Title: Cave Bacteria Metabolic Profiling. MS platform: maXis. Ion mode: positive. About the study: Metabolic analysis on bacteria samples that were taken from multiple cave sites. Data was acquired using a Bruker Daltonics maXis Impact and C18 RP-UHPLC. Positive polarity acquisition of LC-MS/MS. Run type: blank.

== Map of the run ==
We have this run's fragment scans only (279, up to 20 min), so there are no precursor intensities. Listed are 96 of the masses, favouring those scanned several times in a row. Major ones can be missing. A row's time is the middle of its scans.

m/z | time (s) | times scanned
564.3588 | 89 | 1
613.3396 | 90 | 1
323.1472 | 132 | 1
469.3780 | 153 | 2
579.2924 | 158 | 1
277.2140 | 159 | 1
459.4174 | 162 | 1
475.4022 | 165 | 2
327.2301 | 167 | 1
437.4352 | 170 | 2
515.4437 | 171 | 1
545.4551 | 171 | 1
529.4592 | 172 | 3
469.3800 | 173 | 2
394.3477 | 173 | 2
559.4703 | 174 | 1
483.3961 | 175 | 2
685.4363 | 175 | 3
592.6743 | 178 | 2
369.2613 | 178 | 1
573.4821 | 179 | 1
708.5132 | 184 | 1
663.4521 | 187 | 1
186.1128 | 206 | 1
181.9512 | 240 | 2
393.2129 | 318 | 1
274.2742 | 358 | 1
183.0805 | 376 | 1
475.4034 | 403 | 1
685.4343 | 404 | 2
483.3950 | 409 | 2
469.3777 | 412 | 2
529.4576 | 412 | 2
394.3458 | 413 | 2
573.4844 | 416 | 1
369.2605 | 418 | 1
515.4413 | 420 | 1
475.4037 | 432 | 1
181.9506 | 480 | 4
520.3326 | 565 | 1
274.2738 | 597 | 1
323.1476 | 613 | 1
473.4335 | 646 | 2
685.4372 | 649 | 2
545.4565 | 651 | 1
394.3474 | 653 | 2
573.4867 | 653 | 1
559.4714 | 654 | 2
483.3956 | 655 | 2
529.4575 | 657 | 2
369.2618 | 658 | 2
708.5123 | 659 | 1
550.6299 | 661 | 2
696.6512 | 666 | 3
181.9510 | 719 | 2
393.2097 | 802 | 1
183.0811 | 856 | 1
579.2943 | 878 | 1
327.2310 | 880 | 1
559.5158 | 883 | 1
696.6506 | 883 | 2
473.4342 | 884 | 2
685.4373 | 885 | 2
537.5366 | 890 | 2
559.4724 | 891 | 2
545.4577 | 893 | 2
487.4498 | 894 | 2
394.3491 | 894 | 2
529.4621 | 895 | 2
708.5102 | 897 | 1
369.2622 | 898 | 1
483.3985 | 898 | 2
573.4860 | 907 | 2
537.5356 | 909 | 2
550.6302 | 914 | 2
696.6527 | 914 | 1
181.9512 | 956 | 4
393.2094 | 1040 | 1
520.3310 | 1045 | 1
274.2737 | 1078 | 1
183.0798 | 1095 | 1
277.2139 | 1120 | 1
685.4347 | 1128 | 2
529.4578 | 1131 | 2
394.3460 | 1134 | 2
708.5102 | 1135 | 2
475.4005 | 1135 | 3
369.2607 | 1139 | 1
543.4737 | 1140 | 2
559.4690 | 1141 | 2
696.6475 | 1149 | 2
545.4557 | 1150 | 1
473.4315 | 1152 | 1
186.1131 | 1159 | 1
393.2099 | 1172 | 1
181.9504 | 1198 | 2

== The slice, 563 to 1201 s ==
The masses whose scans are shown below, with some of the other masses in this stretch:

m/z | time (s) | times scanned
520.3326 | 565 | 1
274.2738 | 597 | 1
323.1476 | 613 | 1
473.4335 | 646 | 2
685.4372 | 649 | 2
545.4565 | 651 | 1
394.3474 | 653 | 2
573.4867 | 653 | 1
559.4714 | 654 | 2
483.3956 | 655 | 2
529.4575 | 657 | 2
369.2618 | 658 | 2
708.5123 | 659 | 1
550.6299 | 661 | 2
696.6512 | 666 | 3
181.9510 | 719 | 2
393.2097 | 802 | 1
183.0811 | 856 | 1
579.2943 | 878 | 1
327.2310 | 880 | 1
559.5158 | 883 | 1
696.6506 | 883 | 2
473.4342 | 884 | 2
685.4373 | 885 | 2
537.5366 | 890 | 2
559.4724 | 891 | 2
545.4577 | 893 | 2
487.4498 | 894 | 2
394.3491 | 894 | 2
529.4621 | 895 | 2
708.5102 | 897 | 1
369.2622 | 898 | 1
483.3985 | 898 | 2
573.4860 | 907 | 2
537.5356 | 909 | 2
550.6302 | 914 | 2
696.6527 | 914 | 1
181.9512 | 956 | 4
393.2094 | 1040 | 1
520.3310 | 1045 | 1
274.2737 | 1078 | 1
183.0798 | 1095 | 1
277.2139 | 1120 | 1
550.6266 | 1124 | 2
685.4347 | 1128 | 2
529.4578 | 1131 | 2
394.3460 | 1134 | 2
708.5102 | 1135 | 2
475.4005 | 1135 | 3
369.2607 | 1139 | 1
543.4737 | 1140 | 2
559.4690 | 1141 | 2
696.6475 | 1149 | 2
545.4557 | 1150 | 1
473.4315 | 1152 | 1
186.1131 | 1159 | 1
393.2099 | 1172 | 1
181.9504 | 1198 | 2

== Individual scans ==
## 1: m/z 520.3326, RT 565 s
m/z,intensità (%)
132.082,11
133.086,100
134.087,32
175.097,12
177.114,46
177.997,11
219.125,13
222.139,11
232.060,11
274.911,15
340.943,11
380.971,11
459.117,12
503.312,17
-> Assigned product ions: 503.312 C22H47O12+, 219.125 C10H19O5+, 175.097 C8H15O4+, 133.086 C6H13O3+. Best ion formula, uncertain: C22H50NO12+. Confidence 0.75. Class: Organooxygen compounds.

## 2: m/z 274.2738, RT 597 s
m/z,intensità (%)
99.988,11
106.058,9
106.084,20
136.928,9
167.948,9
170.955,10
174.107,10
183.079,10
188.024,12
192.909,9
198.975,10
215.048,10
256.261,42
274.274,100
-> Precursor loses H2O to 256.261. Best ion formula, uncertain: C16H36NO2+.

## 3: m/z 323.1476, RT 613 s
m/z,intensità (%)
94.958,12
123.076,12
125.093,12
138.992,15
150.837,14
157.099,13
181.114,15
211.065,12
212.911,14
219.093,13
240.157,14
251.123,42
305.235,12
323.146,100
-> No formula scored well. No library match.

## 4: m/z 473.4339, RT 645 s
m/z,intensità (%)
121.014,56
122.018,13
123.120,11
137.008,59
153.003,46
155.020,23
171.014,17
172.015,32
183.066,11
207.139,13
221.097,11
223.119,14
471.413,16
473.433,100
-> No formula scored well. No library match.

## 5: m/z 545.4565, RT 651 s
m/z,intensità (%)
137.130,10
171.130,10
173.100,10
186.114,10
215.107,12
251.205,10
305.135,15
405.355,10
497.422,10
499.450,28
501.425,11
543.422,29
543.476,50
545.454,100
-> Precursor loses CH2O2 to 499.450. No formula scored well. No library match.

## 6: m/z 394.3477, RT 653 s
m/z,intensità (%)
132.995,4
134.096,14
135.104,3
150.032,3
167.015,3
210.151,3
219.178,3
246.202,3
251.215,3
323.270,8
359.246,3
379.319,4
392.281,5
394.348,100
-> Best ion formula, uncertain: C28H44N+. This scan alone may not settle the call.

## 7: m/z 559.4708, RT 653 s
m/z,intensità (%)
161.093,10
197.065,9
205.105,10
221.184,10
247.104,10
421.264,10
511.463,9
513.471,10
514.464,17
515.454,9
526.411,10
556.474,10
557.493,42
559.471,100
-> No formula scored well. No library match.

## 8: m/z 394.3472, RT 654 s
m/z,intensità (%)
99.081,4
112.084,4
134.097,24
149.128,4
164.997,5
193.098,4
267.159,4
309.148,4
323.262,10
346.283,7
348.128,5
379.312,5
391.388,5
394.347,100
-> Best ion formula, uncertain: C28H44N+. This scan alone may not settle the call.

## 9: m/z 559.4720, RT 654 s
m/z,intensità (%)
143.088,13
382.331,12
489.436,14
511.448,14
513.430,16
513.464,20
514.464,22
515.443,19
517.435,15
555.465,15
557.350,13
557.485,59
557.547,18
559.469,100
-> Precursor loses CH2O2 to 513.464, C2H6O to 513.430. No formula scored well. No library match.

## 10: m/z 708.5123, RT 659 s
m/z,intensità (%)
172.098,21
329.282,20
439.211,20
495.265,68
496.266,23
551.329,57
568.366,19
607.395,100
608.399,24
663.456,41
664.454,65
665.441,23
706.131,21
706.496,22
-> Precursor loses C2H7N to 663.456. Formula candidates: C37H75NO9P+, score 0.10. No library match.

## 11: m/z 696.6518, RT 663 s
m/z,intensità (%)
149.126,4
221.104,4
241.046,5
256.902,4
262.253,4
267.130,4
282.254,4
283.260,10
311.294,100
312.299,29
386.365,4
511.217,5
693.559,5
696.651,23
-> Assigned product ions: 386.365 C23H48NO3+, 311.294 C20H39O2+, 262.253 C18H32N+. Best ion formula, uncertain: C43H86NO5+. Confidence 0.84.

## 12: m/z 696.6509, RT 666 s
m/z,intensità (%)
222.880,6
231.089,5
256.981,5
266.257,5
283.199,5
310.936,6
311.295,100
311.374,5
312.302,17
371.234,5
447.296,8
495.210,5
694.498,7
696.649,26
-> Best ion formula, uncertain: C43H86NO5+. Confidence 0.84.
Structure candidates for C43H86NO5 [M]+, most likely first: 2-hydroxyethyl-methyl-bis(2-octadecanoyloxyethyl)azanium, CCCCCCCCCCCCCCCCCC(=O)OCC[N+](C)(CCO)CCOC(=O)CCCCCCCCCCCCCCCCC (0.14); not listed (0.86)

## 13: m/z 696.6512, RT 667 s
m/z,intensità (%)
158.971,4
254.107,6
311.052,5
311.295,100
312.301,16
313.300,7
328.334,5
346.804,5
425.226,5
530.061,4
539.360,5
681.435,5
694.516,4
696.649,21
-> Best ion formula, uncertain: C43H86NO5+. Confidence 0.83.

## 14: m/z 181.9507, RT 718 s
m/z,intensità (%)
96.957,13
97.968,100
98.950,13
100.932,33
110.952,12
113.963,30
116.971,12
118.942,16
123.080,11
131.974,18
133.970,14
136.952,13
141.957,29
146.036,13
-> Reads as inorganic or metal-containing ion. This scan alone may not settle the call. Confidence 0.78.

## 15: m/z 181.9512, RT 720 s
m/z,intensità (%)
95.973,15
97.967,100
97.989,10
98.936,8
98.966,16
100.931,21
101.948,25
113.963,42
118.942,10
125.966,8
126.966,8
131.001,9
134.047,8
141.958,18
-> Reads as inorganic or metal-containing ion. This scan alone may not settle the call. Confidence 0.78.

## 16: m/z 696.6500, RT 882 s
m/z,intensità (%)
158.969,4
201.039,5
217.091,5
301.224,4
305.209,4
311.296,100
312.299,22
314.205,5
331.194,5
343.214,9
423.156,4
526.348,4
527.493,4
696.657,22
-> Assigned ions: 311.296 C20H39O2+, 305.209 C19H29O3+. Best ion formula, uncertain: C43H86NO5+. Confidence 0.60.
Structure candidates for C43H86NO5 [M]+, most likely first: 2-hydroxyethyl-methyl-bis(2-octadecanoyloxyethyl)azanium, CCCCCCCCCCCCCCCCCC(=O)OCC[N+](C)(CCO)CCOC(=O)CCCCCCCCCCCCCCCCC (0.14); not listed (0.86)

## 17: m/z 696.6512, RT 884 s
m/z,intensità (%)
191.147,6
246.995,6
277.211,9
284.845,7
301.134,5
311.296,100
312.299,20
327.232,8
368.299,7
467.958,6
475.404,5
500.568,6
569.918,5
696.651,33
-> Best ion formula, uncertain: C43H86NO5+. Confidence 0.81.
Structure candidates for C43H86NO5 [M]+, most likely first: 2-hydroxyethyl-methyl-bis(2-octadecanoyloxyethyl)azanium, CCCCCCCCCCCCCCCCCC(=O)OCC[N+](C)(CCO)CCOC(=O)CCCCCCCCCCCCCCCCC (0.15); not listed (0.85)

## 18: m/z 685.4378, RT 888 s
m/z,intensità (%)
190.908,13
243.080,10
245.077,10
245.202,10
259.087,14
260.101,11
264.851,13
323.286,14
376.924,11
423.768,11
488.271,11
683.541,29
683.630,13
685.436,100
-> Best ion formula, uncertain: C42H63NaO4P+. Another ion of the same compound would help confirm this.

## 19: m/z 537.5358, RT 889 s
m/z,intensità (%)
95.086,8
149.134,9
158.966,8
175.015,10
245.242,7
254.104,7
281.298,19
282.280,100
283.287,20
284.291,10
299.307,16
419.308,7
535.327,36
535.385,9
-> Best ion formula, uncertain: C34H69N2O2+. The call may need more than this one scan. Confidence 0.60.
Structure candidates for C34H68N2O2 [M+H]+, most likely first: N-[2-(hexadecanoylamino)ethyl]hexadecanamide, CCCCCCCCCCCCCCCC(=O)NCCNC(=O)CCCCCCCCCCCCCCC (0.36); not listed (0.64)

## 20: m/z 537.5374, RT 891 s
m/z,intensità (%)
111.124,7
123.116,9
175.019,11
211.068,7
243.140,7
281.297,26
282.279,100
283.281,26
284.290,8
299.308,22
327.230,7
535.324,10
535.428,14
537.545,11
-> Formula candidates: C34H69N2O2+, score 0.21. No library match.

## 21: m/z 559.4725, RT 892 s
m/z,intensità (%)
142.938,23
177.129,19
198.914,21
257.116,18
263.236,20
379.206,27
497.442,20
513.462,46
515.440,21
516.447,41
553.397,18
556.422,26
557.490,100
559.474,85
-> No formula scored well. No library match.

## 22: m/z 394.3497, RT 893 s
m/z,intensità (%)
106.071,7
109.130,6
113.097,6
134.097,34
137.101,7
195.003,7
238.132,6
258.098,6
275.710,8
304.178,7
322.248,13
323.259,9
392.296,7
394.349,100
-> Best ion formula, uncertain: C28H44N+. This scan alone may not settle the call.

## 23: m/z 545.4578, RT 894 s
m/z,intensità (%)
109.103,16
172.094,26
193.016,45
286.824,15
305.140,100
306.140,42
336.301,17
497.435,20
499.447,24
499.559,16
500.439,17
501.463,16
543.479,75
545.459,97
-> Precursor loses CH3NO to 500.439. By mass alone: 109.103 C8H13+. No formula scored well. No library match.

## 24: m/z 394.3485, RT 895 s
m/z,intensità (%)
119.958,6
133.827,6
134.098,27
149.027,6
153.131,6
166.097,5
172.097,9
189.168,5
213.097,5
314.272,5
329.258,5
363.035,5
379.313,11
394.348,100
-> Best ion formula, uncertain: C28H44N+. This scan alone may not settle the call.

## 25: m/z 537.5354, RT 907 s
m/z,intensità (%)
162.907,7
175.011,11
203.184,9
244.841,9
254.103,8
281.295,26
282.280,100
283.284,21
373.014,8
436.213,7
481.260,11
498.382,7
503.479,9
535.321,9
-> C34H69N2O2+; most likely C34H68N2O2 as [M+H]+. No structure assigned. This scan alone may not settle the call. Confidence 0.70.
Structure candidates for C34H68N2O2 [M+H]+, most likely first: N-[2-(hexadecanoylamino)ethyl]hexadecanamide, CCCCCCCCCCCCCCCC(=O)NCCNC(=O)CCCCCCCCCCCCCCC (0.24); 2-hexyl-N-[2-(2-hexyldecanoylamino)ethyl]decanamide, CCCCCCCCC(CCCCCC)C(=O)NCCNC(=O)C(CCCCCC)CCCCCCCC (0.05); not listed (0.71)

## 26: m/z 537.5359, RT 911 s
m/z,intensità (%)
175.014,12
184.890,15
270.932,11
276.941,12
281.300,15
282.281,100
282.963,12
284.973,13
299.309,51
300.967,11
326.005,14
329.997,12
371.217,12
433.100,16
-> Peaks explained: 299.309 C18H39N2O+, 282.281 C18H36NO+. C34H69N2O2+; most likely C34H68N2O2 as [M+H]+. No structure assigned.

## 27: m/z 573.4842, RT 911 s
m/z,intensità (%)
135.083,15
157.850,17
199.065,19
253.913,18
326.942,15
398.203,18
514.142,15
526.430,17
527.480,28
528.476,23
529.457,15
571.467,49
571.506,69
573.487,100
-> Precursor loses CH2O2 to 527.480. No formula scored well. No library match.

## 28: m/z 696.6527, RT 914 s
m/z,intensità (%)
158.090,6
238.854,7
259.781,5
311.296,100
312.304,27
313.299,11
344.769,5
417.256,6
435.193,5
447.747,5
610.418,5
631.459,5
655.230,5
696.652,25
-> Best ion formula, uncertain: C43H86NO5+. Confidence 0.60.
Structure candidates for C43H86NO5 [M]+, most likely first: 2-hydroxyethyl-methyl-bis(2-octadecanoyloxyethyl)azanium, CCCCCCCCCCCCCCCCCC(=O)OCC[N+](C)(CCO)CCOC(=O)CCCCCCCCCCCCCCCCC (0.10); not listed (0.90)

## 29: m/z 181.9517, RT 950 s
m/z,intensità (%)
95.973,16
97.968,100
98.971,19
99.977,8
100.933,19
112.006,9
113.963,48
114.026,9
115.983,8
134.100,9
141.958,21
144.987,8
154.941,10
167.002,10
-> Reads as inorganic or metal-containing ion. This scan alone may not settle the call. Confidence 0.72.

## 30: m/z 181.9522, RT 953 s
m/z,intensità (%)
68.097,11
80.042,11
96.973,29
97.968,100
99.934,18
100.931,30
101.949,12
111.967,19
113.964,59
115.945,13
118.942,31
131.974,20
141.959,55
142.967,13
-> Reads as inorganic or metal-containing ion. This scan alone may not settle the call. Confidence 0.76.

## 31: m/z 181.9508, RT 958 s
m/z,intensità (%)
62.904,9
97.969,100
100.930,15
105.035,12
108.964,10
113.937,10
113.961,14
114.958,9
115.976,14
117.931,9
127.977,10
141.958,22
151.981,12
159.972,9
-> Reads as inorganic or metal-containing ion. This scan alone may not settle the call. Confidence 0.78.

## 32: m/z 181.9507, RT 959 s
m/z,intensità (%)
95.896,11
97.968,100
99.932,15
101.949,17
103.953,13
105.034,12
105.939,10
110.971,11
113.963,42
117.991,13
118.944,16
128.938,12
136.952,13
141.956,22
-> Reads as inorganic or metal-containing ion. This scan alone may not settle the call. Confidence 0.78.

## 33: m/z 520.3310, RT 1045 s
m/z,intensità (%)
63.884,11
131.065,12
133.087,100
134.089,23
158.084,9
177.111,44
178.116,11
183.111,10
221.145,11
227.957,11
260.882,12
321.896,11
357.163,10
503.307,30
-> Precursor loses NH3 to 503.307. Assigned product ions: 503.307 C22H47O12+, 177.111 C8H17O4+, 133.087 C6H13O3+. [M+NH4]+ of C22H46O12, probably undecaethylene glycol, OCCOCCOCCOCCOCCOCCOCCOCCOCCOCCOCCO. Confidence 0.83. Class: Organooxygen compounds.
Structure candidates for C22H46O12 [M+NH4]+, most likely first: undecaethylene glycol, OCCOCCOCCOCCOCCOCCOCCOCCOCCOCCOCCO (0.83); not listed (0.17)

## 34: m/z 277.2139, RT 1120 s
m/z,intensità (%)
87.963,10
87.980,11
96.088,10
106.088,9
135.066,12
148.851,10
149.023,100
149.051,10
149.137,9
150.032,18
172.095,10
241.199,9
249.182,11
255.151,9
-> Precursor loses C2H4 to 249.182. By mass alone: 106.088 C4H12NO2+. No formula scored well. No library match.

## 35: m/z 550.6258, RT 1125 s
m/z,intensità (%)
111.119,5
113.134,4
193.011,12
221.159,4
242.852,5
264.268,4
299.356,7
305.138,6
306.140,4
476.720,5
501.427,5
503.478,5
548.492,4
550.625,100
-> By mass alone: 113.134 C8H17+, 111.119 C8H15+. No formula scored well. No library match.

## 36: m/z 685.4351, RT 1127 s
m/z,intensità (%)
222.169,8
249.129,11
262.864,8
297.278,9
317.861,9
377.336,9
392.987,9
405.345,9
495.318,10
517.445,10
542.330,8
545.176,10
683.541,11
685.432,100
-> Best ion formula, uncertain: C42H63NaO4P+. Another ion of the same compound would help confirm this.

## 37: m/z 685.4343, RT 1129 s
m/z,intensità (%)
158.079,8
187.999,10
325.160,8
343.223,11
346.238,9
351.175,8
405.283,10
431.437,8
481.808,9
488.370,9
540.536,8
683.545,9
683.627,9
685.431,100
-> Best ion formula, uncertain: C42H63NaO4P+. Another ion of the same compound would help confirm this.

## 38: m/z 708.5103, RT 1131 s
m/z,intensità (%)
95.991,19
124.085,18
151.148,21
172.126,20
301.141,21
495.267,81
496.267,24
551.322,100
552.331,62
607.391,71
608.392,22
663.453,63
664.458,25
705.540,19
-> Precursor loses C2H7N to 663.453. No formula scored well. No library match.

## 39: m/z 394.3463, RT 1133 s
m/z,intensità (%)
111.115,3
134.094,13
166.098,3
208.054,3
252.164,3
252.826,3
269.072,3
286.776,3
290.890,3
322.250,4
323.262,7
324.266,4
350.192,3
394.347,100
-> The ion is C28H44N+. This scan alone may not settle the call.

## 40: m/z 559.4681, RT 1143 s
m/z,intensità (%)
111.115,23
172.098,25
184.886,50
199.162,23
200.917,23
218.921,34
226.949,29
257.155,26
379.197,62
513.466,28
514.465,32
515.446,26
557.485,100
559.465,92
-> Precursor loses CH2O2 to 513.466. By mass alone: 111.115 C8H15+. No formula scored well. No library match.

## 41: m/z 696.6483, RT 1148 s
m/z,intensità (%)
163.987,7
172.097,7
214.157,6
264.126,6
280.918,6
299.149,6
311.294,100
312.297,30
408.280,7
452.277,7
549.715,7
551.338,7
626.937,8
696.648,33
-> Peaks explained: 311.294 C20H39O2+, 172.097 C8H14NO3+. Best ion formula, uncertain: C43H86NO5+. Confidence 0.83.

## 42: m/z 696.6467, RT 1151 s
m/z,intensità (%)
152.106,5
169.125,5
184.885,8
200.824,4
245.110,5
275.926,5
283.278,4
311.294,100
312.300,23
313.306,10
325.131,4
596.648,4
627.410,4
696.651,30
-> Peaks explained: 311.294 C20H39O2+, 152.106 C9H14NO+. Best ion formula, uncertain: C43H86NO5+. Confidence 0.60.
Structure candidates for C43H86NO5 [M]+, most likely first: 2-hydroxyethyl-methyl-bis(2-octadecanoyloxyethyl)azanium, CCCCCCCCCCCCCCCCCC(=O)OCC[N+](C)(CCO)CCOC(=O)CCCCCCCCCCCCCCCCC (0.14); not listed (0.86)

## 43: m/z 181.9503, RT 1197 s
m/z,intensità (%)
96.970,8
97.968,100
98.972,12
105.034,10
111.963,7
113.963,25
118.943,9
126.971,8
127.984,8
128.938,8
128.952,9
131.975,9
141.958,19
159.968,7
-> Reads as inorganic or metal-containing ion. This scan alone may not settle the call. Confidence 0.78.

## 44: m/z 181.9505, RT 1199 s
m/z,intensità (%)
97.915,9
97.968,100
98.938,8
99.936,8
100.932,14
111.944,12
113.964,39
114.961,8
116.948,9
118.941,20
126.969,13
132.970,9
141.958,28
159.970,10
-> Reads as inorganic or metal-containing ion. This scan alone may not settle the call. Confidence 0.78.

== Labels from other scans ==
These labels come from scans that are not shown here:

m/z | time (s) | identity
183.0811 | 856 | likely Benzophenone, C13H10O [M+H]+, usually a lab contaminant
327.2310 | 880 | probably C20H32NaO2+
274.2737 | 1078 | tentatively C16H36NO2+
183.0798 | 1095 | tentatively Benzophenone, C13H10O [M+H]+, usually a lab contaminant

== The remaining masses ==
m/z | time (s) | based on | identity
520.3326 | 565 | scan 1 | tentatively C22H50NO12+
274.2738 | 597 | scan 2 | tentatively C16H36NO2+
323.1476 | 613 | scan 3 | not assigned
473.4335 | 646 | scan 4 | not assigned
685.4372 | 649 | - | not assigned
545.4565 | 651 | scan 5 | not assigned
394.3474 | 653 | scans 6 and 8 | tentatively C28H44N+
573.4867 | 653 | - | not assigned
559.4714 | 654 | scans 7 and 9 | not assigned
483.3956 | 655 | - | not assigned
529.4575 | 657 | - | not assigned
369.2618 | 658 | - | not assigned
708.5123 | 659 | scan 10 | not assigned
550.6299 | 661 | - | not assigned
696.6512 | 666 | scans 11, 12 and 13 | tentatively C43H86NO5+
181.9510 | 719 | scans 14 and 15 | probably an inorganic or metal-containing ion
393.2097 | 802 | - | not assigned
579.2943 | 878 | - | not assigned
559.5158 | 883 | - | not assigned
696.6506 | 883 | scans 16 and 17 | tentatively C43H86NO5+
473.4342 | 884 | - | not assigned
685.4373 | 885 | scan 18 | tentatively C42H63NaO4P+
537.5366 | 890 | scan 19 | tentatively C34H69N2O2+
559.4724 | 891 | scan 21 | not assigned
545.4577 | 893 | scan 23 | not assigned
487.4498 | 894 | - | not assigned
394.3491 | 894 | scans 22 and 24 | tentatively C28H44N+
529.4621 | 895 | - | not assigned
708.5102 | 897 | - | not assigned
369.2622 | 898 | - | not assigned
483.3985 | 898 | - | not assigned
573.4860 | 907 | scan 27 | not assigned
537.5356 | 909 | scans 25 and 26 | probably C34H68N2O2 [M+H]+
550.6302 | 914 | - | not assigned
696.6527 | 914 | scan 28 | tentatively C43H86NO5+
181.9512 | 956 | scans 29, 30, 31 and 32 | probably an inorganic or metal-containing ion
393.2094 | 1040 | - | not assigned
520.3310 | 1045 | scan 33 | likely undecaethylene glycol, C22H46O12 [M+NH4]+, usually a lab contaminant
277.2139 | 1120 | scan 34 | not assigned
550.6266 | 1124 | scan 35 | not assigned
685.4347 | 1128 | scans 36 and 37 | tentatively C42H63NaO4P+
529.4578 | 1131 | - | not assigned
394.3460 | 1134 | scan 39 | probably C28H44N+
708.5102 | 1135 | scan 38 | not assigned
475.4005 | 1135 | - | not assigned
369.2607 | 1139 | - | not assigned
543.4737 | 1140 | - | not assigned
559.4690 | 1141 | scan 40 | not assigned
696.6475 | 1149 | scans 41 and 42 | tentatively C43H86NO5+
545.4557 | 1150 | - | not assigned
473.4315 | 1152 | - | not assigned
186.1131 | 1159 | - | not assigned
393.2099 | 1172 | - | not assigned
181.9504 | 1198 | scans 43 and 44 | probably an inorganic or metal-containing ion